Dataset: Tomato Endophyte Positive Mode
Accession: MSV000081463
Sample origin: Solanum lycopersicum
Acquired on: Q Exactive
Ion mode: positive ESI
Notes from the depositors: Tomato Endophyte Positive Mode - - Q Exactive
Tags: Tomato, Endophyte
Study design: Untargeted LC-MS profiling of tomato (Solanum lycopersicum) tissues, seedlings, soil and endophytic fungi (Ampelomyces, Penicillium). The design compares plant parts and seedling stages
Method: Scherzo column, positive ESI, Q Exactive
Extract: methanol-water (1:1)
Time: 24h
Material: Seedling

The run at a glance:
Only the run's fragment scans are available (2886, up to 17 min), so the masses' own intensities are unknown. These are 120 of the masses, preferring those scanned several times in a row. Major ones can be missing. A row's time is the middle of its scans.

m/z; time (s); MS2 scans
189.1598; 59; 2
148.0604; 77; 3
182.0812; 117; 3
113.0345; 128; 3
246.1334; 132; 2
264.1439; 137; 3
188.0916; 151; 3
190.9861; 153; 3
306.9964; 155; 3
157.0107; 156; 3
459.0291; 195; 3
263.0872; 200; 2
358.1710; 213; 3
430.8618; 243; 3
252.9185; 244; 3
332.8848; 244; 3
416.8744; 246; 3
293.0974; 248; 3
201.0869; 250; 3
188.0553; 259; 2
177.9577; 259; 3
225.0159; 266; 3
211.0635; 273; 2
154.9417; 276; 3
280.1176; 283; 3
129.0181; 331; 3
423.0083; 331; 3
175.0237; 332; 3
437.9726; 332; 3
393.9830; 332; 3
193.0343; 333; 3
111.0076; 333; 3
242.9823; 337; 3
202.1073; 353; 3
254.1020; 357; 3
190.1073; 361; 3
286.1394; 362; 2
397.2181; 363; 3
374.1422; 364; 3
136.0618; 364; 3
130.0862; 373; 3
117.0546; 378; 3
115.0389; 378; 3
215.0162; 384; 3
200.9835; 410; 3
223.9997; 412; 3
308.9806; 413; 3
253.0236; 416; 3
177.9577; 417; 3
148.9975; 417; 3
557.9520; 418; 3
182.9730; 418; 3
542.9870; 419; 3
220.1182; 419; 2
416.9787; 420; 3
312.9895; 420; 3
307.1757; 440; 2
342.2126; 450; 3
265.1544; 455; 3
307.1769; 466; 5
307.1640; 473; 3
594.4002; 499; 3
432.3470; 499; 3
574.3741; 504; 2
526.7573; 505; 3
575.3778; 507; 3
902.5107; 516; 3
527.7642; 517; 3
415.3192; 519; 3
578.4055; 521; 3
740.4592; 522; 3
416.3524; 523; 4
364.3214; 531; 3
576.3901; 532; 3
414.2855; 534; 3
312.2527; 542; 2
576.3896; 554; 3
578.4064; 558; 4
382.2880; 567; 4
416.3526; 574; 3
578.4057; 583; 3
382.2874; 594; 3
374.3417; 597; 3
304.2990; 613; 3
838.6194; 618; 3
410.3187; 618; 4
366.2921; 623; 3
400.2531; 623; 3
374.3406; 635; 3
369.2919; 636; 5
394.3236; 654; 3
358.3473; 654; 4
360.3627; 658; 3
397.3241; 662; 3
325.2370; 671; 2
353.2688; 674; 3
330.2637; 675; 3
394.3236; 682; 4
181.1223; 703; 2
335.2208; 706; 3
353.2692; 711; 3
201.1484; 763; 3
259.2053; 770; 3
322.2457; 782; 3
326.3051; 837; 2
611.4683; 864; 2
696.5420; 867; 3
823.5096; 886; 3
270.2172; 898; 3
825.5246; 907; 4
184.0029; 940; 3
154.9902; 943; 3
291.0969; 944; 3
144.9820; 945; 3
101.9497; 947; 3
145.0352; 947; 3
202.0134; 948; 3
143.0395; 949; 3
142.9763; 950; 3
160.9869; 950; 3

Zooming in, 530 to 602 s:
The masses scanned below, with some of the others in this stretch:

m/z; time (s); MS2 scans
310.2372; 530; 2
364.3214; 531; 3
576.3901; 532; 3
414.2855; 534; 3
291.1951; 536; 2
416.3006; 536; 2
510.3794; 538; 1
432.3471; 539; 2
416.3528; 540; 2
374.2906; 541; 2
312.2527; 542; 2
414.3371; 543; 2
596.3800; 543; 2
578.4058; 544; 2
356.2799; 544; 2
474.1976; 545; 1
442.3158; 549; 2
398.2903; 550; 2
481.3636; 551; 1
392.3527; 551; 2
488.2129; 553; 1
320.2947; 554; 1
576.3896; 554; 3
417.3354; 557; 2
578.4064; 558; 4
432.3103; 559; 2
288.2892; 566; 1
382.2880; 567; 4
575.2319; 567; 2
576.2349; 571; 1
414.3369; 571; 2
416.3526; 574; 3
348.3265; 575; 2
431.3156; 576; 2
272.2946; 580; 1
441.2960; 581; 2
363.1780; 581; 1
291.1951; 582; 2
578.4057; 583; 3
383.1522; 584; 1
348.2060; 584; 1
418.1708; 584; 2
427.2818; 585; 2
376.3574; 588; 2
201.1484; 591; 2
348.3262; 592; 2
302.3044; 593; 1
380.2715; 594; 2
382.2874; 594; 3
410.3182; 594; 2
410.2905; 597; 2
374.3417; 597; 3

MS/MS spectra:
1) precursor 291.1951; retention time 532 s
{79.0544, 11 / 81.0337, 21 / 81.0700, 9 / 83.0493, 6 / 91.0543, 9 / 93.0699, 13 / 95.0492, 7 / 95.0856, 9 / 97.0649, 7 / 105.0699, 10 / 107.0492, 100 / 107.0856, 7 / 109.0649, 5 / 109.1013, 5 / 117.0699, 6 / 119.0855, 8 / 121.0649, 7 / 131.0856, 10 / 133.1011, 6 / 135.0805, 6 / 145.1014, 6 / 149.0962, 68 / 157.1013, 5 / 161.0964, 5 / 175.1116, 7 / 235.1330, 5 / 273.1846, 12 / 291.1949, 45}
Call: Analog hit: FA 18:3;O | [M+H-H2O]+ | delta +13.9793 | +O -H2. Ion formula C18H27O3+. Likely change: CH2 oxidized to a carbonyl. The formula is firmer than the structure.
Peaks: 79.0544 C6H7+; 81.0337 C5H5O+; 81.0700 C6H9+; 83.0493 C5H7O+; 91.0543 C7H7+; 93.0699 C7H9+; 95.0492 C6H7O+; 95.0856 C7H11+; 97.0649 C6H9O+; 105.0699 C8H9+; 107.0492 C7H7O+; 107.0856 C8H11+; 109.0649 C7H9O+; 109.1013 C8H13+; 117.0699 C9H9+; 119.0855 C9H11+; 121.0649 C8H9O+; 131.0856 C10H11+; 133.1011 C10H13+; 135.0805 C9H11O+; 145.1014 C11H13+; 149.0962 C10H13O+; 157.1013 C12H13+; 161.0964 C11H13O+; 175.1116 C12H15O+; 235.1330 C14H19O3+ (C4H8 lost); 273.1846 C18H25O2+ (H2O lost); 291.1949 precursor

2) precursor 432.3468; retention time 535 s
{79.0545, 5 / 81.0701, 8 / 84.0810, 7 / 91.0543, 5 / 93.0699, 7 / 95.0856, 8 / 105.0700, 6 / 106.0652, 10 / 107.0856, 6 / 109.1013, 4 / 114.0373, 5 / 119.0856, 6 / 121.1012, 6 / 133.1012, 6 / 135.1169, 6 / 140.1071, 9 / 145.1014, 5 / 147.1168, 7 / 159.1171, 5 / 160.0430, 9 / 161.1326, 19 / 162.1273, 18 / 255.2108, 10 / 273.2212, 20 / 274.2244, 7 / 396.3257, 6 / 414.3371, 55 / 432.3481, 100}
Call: Ion formula C27H46NO3+; adduct and structure open. Likely class: Steroids and steroid derivatives.
Peaks: 79.0545 C6H7+; 81.0701 C6H9+; 84.0810 C5H10N+; 91.0543 C7H7+; 93.0699 C7H9+; 95.0856 C7H11+; 105.0700 C8H9+; 106.0652 C7H8N+; 107.0856 C8H11+; 109.1013 C8H13+; 119.0856 C9H11+; 121.1012 C9H13+; 133.1012 C10H13+; 135.1169 C10H15+; 140.1071 C8H14NO+; 145.1014 C11H13+; 147.1168 C11H15+; 159.1171 C12H15+; 161.1326 C12H17+; 162.1273 C11H16N+; 255.2108 C19H27+; 273.2212 C19H29O+; 396.3257 C27H42NO+ (2 H2O lost); 414.3371 C27H44NO2+ (H2O lost); 432.3481 precursor

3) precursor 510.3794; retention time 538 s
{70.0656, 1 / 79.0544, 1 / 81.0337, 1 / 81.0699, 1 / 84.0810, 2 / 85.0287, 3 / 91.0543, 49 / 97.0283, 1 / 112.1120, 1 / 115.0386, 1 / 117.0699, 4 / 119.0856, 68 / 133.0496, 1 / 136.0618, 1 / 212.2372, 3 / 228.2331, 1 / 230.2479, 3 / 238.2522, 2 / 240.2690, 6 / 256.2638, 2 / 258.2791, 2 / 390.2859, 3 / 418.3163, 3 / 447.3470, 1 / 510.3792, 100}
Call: Tentative composition C29H52NO6+.
Peaks: 91.0543 C7H7+; 117.0699 C9H9+; 119.0856 C9H11+; 212.2372 C14H30N+; 230.2479 C14H32NO+; 240.2690 C16H34N+; 390.2859 C20H40NO6+; 418.3163 C22H44NO6+ (C7H8 lost); 510.3792 precursor

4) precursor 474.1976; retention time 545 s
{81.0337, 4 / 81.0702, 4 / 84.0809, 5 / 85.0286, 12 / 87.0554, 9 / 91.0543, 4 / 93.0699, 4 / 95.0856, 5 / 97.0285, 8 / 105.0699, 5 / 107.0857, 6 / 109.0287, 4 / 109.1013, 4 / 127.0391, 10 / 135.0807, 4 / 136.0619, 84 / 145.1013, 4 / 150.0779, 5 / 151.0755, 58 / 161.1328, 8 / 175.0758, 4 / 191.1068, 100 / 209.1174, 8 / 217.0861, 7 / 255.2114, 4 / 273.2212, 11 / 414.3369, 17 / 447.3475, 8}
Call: Ion C21H32NO11+, likely [M+NH4]+ of C21H28O11; structure open. Another ion of the same compound would help confirm this.
Peaks: 81.0337 C5H5O+; 81.0702 C6H9+; 85.0286 C4H5O2+; 93.0699 C7H9+; 95.0856 C7H11+; 97.0285 C5H5O2+; 105.0699 C8H9+; 107.0857 C8H11+; 109.0287 C6H5O2+; 127.0391 C6H7O3+; 151.0755 C9H11O2+; 161.1328 C12H17+; 175.0758 C11H11O2+; 191.1068 C12H15O2+; 209.1174 C12H17O3+; 217.0861 C13H13O3+

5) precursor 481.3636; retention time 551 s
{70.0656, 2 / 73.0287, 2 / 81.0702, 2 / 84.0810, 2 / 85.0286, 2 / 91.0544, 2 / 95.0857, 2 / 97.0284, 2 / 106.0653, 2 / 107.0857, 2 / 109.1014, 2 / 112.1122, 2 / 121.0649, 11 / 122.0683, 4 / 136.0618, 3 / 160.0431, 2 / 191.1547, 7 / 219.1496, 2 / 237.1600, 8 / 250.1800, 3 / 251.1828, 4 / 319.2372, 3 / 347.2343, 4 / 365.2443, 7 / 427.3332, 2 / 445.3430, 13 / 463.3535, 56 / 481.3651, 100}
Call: Tentative composition C27H49N2O5+.
Peaks: 70.0656 C4H8N+; 84.0810 C5H10N+; 91.0544 C7H7+; 121.0649 C8H9O+; 191.1547 C12H19N2+; 219.1496 C13H19N2O+; 237.1600 C13H21N2O2+; 250.1800 C15H24NO2+; 319.2372 C19H31N2O2+; 365.2443 C20H33N2O4+; 445.3430 C27H45N2O3+ (2 H2O lost); 463.3535 C27H47N2O4+ (H2O lost); 481.3651 precursor

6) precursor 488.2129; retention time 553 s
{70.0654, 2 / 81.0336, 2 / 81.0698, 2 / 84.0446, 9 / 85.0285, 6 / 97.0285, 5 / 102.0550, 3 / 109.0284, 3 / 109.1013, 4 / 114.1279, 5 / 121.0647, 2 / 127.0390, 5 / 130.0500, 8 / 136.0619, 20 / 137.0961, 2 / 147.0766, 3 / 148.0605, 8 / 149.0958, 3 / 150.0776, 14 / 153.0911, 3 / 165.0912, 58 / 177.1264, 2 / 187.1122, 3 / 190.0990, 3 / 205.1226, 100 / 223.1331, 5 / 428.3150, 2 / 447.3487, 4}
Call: Ion C22H34NO11+, likely [M+NH4]+ of C22H30O11; structure open.
Peaks: 85.0285 C4H5O2+; 97.0285 C5H5O2+; 109.1013 C8H13+; 127.0390 C6H7O3+; 165.0912 C10H13O2+; 205.1226 C13H17O2+; 223.1331 C13H19O3+

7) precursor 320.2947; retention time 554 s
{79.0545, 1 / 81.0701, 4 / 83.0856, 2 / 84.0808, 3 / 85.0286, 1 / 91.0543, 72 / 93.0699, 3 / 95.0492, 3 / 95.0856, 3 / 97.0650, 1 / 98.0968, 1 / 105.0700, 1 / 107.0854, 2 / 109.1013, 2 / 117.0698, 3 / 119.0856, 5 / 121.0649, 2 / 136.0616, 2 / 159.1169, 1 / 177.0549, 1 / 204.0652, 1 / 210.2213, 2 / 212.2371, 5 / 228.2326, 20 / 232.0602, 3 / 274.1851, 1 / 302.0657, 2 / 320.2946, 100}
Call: Ion formula C21H38NO+; adduct and structure open. Likely class: Benzene and substituted derivatives.
Candidates for C21H38NO [M]+, with the chance of each: 0.18 benzyl-(2-hydroxydodecyl)-dimethylazanium, CCCCCCCCCCC(O)C[N+](C)(C)Cc1ccccc1; 0.12 benzyl-(12-hydroxydodecyl)-dimethylazanium, C[N+](C)(CCCCCCCCCCCCO)Cc1ccccc1; 0.05 benzyl-(11-hydroxydodecyl)-dimethylazanium, CC(O)CCCCCCCCCC[N+](C)(C)Cc1ccccc1; 0.65 other
Peaks: 81.0701 C6H9+; 84.0808 C5H10N+; 91.0543 C7H7+; 93.0699 C7H9+; 117.0698 C9H9+; 119.0856 C9H11+; 212.2371 C14H30N+; 228.2326 C14H30NO+ (C7H8 lost); 320.2946 precursor

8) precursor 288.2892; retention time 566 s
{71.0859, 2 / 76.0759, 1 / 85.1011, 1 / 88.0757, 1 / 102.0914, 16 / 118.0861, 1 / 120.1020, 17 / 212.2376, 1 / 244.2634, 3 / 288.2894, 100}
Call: Ion formula C17H38NO2+; adduct and structure open. Likely class: Organonitrogen compounds.
Peaks: 71.0859 C5H11+; 76.0759 C3H10NO+; 85.1011 C6H13+; 88.0757 C4H10NO+; 102.0914 C5H12NO+; 118.0861 C5H12NO2+; 120.1020 C5H14NO2+; 244.2634 C15H34NO+ (C2H4O lost); 288.2894 precursor

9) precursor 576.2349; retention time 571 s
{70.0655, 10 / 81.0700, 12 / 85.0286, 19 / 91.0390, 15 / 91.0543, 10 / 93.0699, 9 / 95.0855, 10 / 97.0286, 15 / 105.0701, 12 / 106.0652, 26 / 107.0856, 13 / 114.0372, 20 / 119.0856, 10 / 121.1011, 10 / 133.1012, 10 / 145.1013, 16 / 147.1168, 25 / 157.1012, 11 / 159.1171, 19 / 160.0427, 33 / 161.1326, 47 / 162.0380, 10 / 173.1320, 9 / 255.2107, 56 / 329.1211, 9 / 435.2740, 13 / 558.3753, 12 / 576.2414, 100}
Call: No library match. No formula scored well. Fragments with one fitting formula: 173.1320 C13H17+, 161.1326 C12H17+, 159.1171 C12H15+, 157.1012 C12H13+, 147.1168 C11H15+, 145.1013 C11H13+, 133.1012 C10H13+, 121.1011 C9H13+, 119.0856 C9H11+, 107.0856 C8H11+, 106.0652 C7H8N+, 105.0701 C8H9+, 97.0286 C5H5O2+, 95.0855 C7H11+, 93.0699 C7H9+, 91.0543 C7H7+, 91.0390 C3H7O3+, 85.0286 C4H5O2+, 81.0700 C6H9+, 70.0655 C4H8N+.

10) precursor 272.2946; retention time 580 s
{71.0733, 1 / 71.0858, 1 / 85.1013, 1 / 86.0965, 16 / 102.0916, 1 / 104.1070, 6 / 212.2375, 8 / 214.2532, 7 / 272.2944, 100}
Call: Ion formula C17H38NO+; adduct and structure open.
Peaks: 71.0858 C5H11+; 85.1013 C6H13+; 86.0965 C5H12N+; 102.0916 C5H12NO+; 104.1070 C5H14NO+; 212.2375 C14H30N+ (C3H8O lost); 214.2532 C14H32N+ (C3H6O lost); 272.2944 precursor

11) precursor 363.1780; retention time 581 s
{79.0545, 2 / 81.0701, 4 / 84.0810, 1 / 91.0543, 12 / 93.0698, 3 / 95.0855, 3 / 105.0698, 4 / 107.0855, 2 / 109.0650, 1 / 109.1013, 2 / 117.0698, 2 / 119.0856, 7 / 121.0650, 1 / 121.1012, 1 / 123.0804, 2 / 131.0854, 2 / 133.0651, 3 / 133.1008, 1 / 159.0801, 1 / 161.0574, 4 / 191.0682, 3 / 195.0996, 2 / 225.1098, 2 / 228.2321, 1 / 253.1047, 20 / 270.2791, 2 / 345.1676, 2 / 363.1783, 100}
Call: Tentative composition C18H28NaO6+.
Peaks: 79.0545 C6H7+; 81.0701 C6H9+; 91.0543 C7H7+; 93.0698 C7H9+; 95.0855 C7H11+; 105.0698 C8H9+; 107.0855 C8H11+; 109.0650 C7H9O+; 109.1013 C8H13+; 117.0698 C9H9+; 119.0856 C9H11+; 121.0650 C8H9O+; 121.1012 C9H13+; 123.0804 C8H11O+; 131.0854 C10H11+; 133.0651 C9H9O+; 133.1008 C10H13+; 159.0801 C11H11O+; 161.0574 C8H10NaO2+; 191.0682 C9H12NaO3+; 195.0996 C9H16NaO3+; 225.1098 C10H18NaO4+; 253.1047 C11H18NaO5+; 345.1676 C18H26NaO5+ (H2O lost); 363.1783 precursor

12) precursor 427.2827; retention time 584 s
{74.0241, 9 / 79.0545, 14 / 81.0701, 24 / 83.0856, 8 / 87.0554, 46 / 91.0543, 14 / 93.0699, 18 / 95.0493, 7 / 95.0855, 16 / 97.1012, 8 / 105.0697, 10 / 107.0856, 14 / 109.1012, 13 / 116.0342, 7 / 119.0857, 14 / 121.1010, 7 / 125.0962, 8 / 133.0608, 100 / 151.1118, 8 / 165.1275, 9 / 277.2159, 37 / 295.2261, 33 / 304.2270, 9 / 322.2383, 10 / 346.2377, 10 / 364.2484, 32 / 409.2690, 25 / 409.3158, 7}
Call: Ion C22H39N2O6+, likely [M+H]+ of C22H38N2O6; structure open. Likely class: Carboxylic acids and derivatives.
Peaks: 74.0241 C2H4NO2+; 79.0545 C6H7+; 81.0701 C6H9+; 83.0856 C6H11+; 87.0554 C3H7N2O+; 91.0543 C7H7+; 93.0699 C7H9+; 95.0493 C6H7O+; 95.0855 C7H11+; 97.1012 C7H13+; 105.0697 C8H9+; 107.0856 C8H11+; 109.1012 C8H13+; 116.0342 C4H6NO3+; 119.0857 C9H11+; 121.1010 C9H13+; 125.0962 C8H13O+; 133.0608 C4H9N2O3+; 151.1118 C10H15O+; 165.1275 C11H17O+; 277.2159 C18H29O2+; 295.2261 C18H31O3+; 304.2270 C19H30NO2+; 322.2383 C19H32NO3+; 346.2377 C21H32NO3+; 364.2484 C21H34NO4+ (CH5NO2 lost); 409.2690 C22H37N2O5+ (H2O lost)

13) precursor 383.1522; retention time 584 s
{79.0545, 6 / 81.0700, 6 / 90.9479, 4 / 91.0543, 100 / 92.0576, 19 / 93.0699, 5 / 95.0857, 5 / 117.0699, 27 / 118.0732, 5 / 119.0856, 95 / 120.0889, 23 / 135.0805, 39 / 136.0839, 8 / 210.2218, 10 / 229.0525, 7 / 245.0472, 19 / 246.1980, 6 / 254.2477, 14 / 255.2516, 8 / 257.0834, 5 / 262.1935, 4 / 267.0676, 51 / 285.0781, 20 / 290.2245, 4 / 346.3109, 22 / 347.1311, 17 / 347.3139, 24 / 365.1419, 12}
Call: Likely iron adduct ion: FeC18H31O5+. A better scan would help confirm this.

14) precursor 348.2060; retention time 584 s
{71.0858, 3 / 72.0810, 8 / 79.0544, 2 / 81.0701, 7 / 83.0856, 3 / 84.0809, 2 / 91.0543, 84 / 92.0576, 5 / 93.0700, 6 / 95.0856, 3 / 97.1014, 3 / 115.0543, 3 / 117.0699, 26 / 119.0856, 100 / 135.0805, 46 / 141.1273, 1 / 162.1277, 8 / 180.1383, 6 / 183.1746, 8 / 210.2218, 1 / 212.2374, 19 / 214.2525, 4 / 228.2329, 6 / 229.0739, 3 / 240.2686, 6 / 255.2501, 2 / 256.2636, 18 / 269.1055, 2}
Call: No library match. No formula scored well. Fragments with one fitting formula: 162.1277 C11H16N+, 135.0805 C9H11O+, 119.0856 C9H11+, 117.0699 C9H9+, 93.0700 C7H9+, 91.0543 C7H7+, 81.0701 C6H9+, 72.0810 C4H10N+.

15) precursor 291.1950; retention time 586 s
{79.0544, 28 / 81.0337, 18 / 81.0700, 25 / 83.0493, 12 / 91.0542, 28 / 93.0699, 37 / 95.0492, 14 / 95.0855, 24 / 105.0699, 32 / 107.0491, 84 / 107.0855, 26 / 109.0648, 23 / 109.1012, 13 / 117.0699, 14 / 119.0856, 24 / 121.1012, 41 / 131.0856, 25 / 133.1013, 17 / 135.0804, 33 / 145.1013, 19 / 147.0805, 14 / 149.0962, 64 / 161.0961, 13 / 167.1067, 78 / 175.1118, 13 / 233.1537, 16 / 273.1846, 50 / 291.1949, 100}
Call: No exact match. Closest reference: FA 18:4+1O, CCC=CCC1C(=O)C=CC1CCCCCCCC(=O)O ([M+H-H2O]+ 275.2006), shifted by +15.9949 (+O). That gives C18H27O3+. The scaffold is a hypothesis.
Peaks: 79.0544 C6H7+; 81.0700 C6H9+; 91.0542 C7H7+; 93.0699 C7H9+; 95.0492 C6H7O+; 95.0855 C7H11+; 105.0699 C8H9+; 107.0491 C7H7O+; 107.0855 C8H11+; 109.0648 C7H9O+; 109.1012 C8H13+; 117.0699 C9H9+; 119.0856 C9H11+; 121.1012 C9H13+; 131.0856 C10H11+; 133.1013 C10H13+; 135.0804 C9H11O+; 145.1013 C11H13+; 147.0805 C10H11O+; 149.0962 C10H13O+; 161.0961 C11H13O+; 167.1067 C10H15O2+; 175.1118 C12H15O+; 273.1846 C18H25O2+ (H2O lost); 291.1949 precursor

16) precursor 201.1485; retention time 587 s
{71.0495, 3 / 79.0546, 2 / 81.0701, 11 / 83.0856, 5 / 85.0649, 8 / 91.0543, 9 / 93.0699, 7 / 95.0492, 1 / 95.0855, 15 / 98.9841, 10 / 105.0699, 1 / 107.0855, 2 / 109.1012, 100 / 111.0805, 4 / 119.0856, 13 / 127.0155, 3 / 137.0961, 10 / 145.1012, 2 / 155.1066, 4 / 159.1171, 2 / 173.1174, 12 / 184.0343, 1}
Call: Ion C11H21O3+, likely [M+H]+ of C11H20O3; structure open. Likely class: Fatty Acyls.
Candidates for C11H20O3 [M+H]+, with the chance of each: 0.14 Ethyl 9-oxononanoate, CCOC(=O)CCCCCCCC=O; 0.86 other
Peaks: 81.0701 C6H9+; 83.0856 C6H11+; 85.0649 C5H9O+; 91.0543 C7H7+; 93.0699 C7H9+; 95.0855 C7H11+; 109.1012 C8H13+ (C3H8O3 lost); 111.0805 C7H11O+ (C4H10O2 lost); 119.0856 C9H11+; 137.0961 C9H13O+; 155.1066 C9H15O2+ (C2H6O lost); 173.1174 C9H17O3+ (C2H4 lost)

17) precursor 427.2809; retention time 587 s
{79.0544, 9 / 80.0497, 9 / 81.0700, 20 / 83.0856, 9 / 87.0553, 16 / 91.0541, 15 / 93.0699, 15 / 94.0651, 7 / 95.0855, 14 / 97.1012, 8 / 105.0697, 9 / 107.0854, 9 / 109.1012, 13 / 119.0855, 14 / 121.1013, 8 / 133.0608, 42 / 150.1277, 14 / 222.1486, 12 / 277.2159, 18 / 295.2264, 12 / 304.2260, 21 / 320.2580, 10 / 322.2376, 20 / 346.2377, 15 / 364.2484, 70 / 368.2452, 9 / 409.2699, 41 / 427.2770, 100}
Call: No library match. Ranked ion formulas (unconfirmed): C22H39N2O6+, score 0.67. If right, neutral C22H38N2O6, [M+H]+. Assuming C22H39N2O6+: fragment formulas: 409.2699 C22H37N2O5+, 364.2484 C21H34NO4+, 346.2377 C21H32NO3+, 322.2376 C19H32NO3+, 320.2580 C20H34NO2+, 304.2260 C19H30NO2+, 295.2264 C18H31O3+, 277.2159 C18H29O2+, 222.1486 C13H20NO2+, 150.1277 C10H16N+, 133.0608 C4H9N2O3+, 121.1013 C9H13+, 119.0855 C9H11+, 109.1012 C8H13+, 107.0854 C8H11+, 105.0697 C8H9+, 97.1012 C7H13+, 95.0855 C7H11+, 94.0651 C6H8N+, 93.0699 C7H9+, 91.0541 C7H7+, 87.0553 C3H7N2O+, 83.0856 C6H11+, 81.0700 C6H9+, 80.0497 C5H6N+, 79.0544 C6H7+. Precursor loses H2O to 409.2699.

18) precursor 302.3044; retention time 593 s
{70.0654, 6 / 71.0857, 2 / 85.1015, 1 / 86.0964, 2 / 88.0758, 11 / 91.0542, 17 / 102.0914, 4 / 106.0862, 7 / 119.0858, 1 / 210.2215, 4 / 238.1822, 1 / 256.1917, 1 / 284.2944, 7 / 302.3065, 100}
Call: Ion formula C18H40NO2+; adduct and structure open.
Peaks: 71.0857 C5H11+; 85.1015 C6H13+; 284.2944 C18H38NO+ (H2O lost); 302.3065 precursor

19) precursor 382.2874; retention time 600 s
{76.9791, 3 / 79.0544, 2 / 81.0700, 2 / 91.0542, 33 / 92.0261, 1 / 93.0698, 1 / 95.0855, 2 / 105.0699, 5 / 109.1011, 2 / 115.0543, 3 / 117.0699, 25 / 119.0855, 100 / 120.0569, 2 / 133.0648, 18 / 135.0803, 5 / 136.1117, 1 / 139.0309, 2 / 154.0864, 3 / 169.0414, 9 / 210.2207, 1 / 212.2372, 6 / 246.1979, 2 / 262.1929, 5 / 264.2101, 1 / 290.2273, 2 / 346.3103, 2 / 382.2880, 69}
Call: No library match. No formula scored well. Fragments with one fitting formula: 119.0855 C9H11+, 117.0699 C9H9+, 105.0699 C8H9+, 91.0542 C7H7+.

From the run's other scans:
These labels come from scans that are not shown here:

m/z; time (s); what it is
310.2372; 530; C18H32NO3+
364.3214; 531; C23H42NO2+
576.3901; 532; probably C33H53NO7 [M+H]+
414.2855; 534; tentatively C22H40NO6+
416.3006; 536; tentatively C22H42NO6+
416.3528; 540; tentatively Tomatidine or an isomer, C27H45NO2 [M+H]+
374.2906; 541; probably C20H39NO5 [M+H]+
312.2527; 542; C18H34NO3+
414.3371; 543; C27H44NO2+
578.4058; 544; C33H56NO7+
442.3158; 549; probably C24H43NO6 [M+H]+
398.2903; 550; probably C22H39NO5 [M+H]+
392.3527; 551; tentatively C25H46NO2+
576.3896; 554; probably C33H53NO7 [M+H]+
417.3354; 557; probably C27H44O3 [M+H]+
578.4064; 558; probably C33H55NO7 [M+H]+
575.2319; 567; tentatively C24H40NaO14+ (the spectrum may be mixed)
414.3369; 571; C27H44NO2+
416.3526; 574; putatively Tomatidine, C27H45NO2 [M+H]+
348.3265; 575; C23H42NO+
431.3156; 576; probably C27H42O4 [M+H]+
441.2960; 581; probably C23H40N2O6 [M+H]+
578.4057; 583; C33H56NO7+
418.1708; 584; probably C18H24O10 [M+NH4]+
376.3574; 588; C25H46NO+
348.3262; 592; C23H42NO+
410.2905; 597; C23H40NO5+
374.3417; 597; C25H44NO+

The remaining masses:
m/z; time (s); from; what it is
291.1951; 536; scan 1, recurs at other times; C18H27O3+ (perhaps background, or a peak's tail)
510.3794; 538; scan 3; tentatively C29H52NO6+
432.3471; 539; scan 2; C27H46NO3+
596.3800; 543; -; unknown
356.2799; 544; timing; probably [M+H-H2O]+ of the molecule that gives 374.2906 (C20H39NO5)
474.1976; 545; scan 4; probably C21H28O11 [M+NH4]+
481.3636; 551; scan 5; tentatively C27H49N2O5+
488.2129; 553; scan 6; probably C22H30O11 [M+NH4]+
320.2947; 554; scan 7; C21H38NO+
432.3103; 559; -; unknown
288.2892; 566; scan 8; C17H38NO2+
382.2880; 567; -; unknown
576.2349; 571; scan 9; unknown
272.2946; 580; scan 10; C17H38NO+
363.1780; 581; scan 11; tentatively C18H28NaO6+
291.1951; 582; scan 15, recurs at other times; C18H27O3+ (perhaps background, or a peak's tail)
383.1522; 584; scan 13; probably an iron adduct ion
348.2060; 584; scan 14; unknown
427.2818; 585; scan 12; probably C22H38N2O6 [M+H]+
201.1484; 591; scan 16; probably C11H20O3 [M+H]+
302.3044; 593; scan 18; C18H40NO2+
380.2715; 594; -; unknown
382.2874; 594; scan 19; unknown
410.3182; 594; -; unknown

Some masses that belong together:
- At 541 s, 2 masses probably come from one molecule, C20H39NO5: 374.2906 [M+H]+ and 356.2799 [M+H-H2O]+.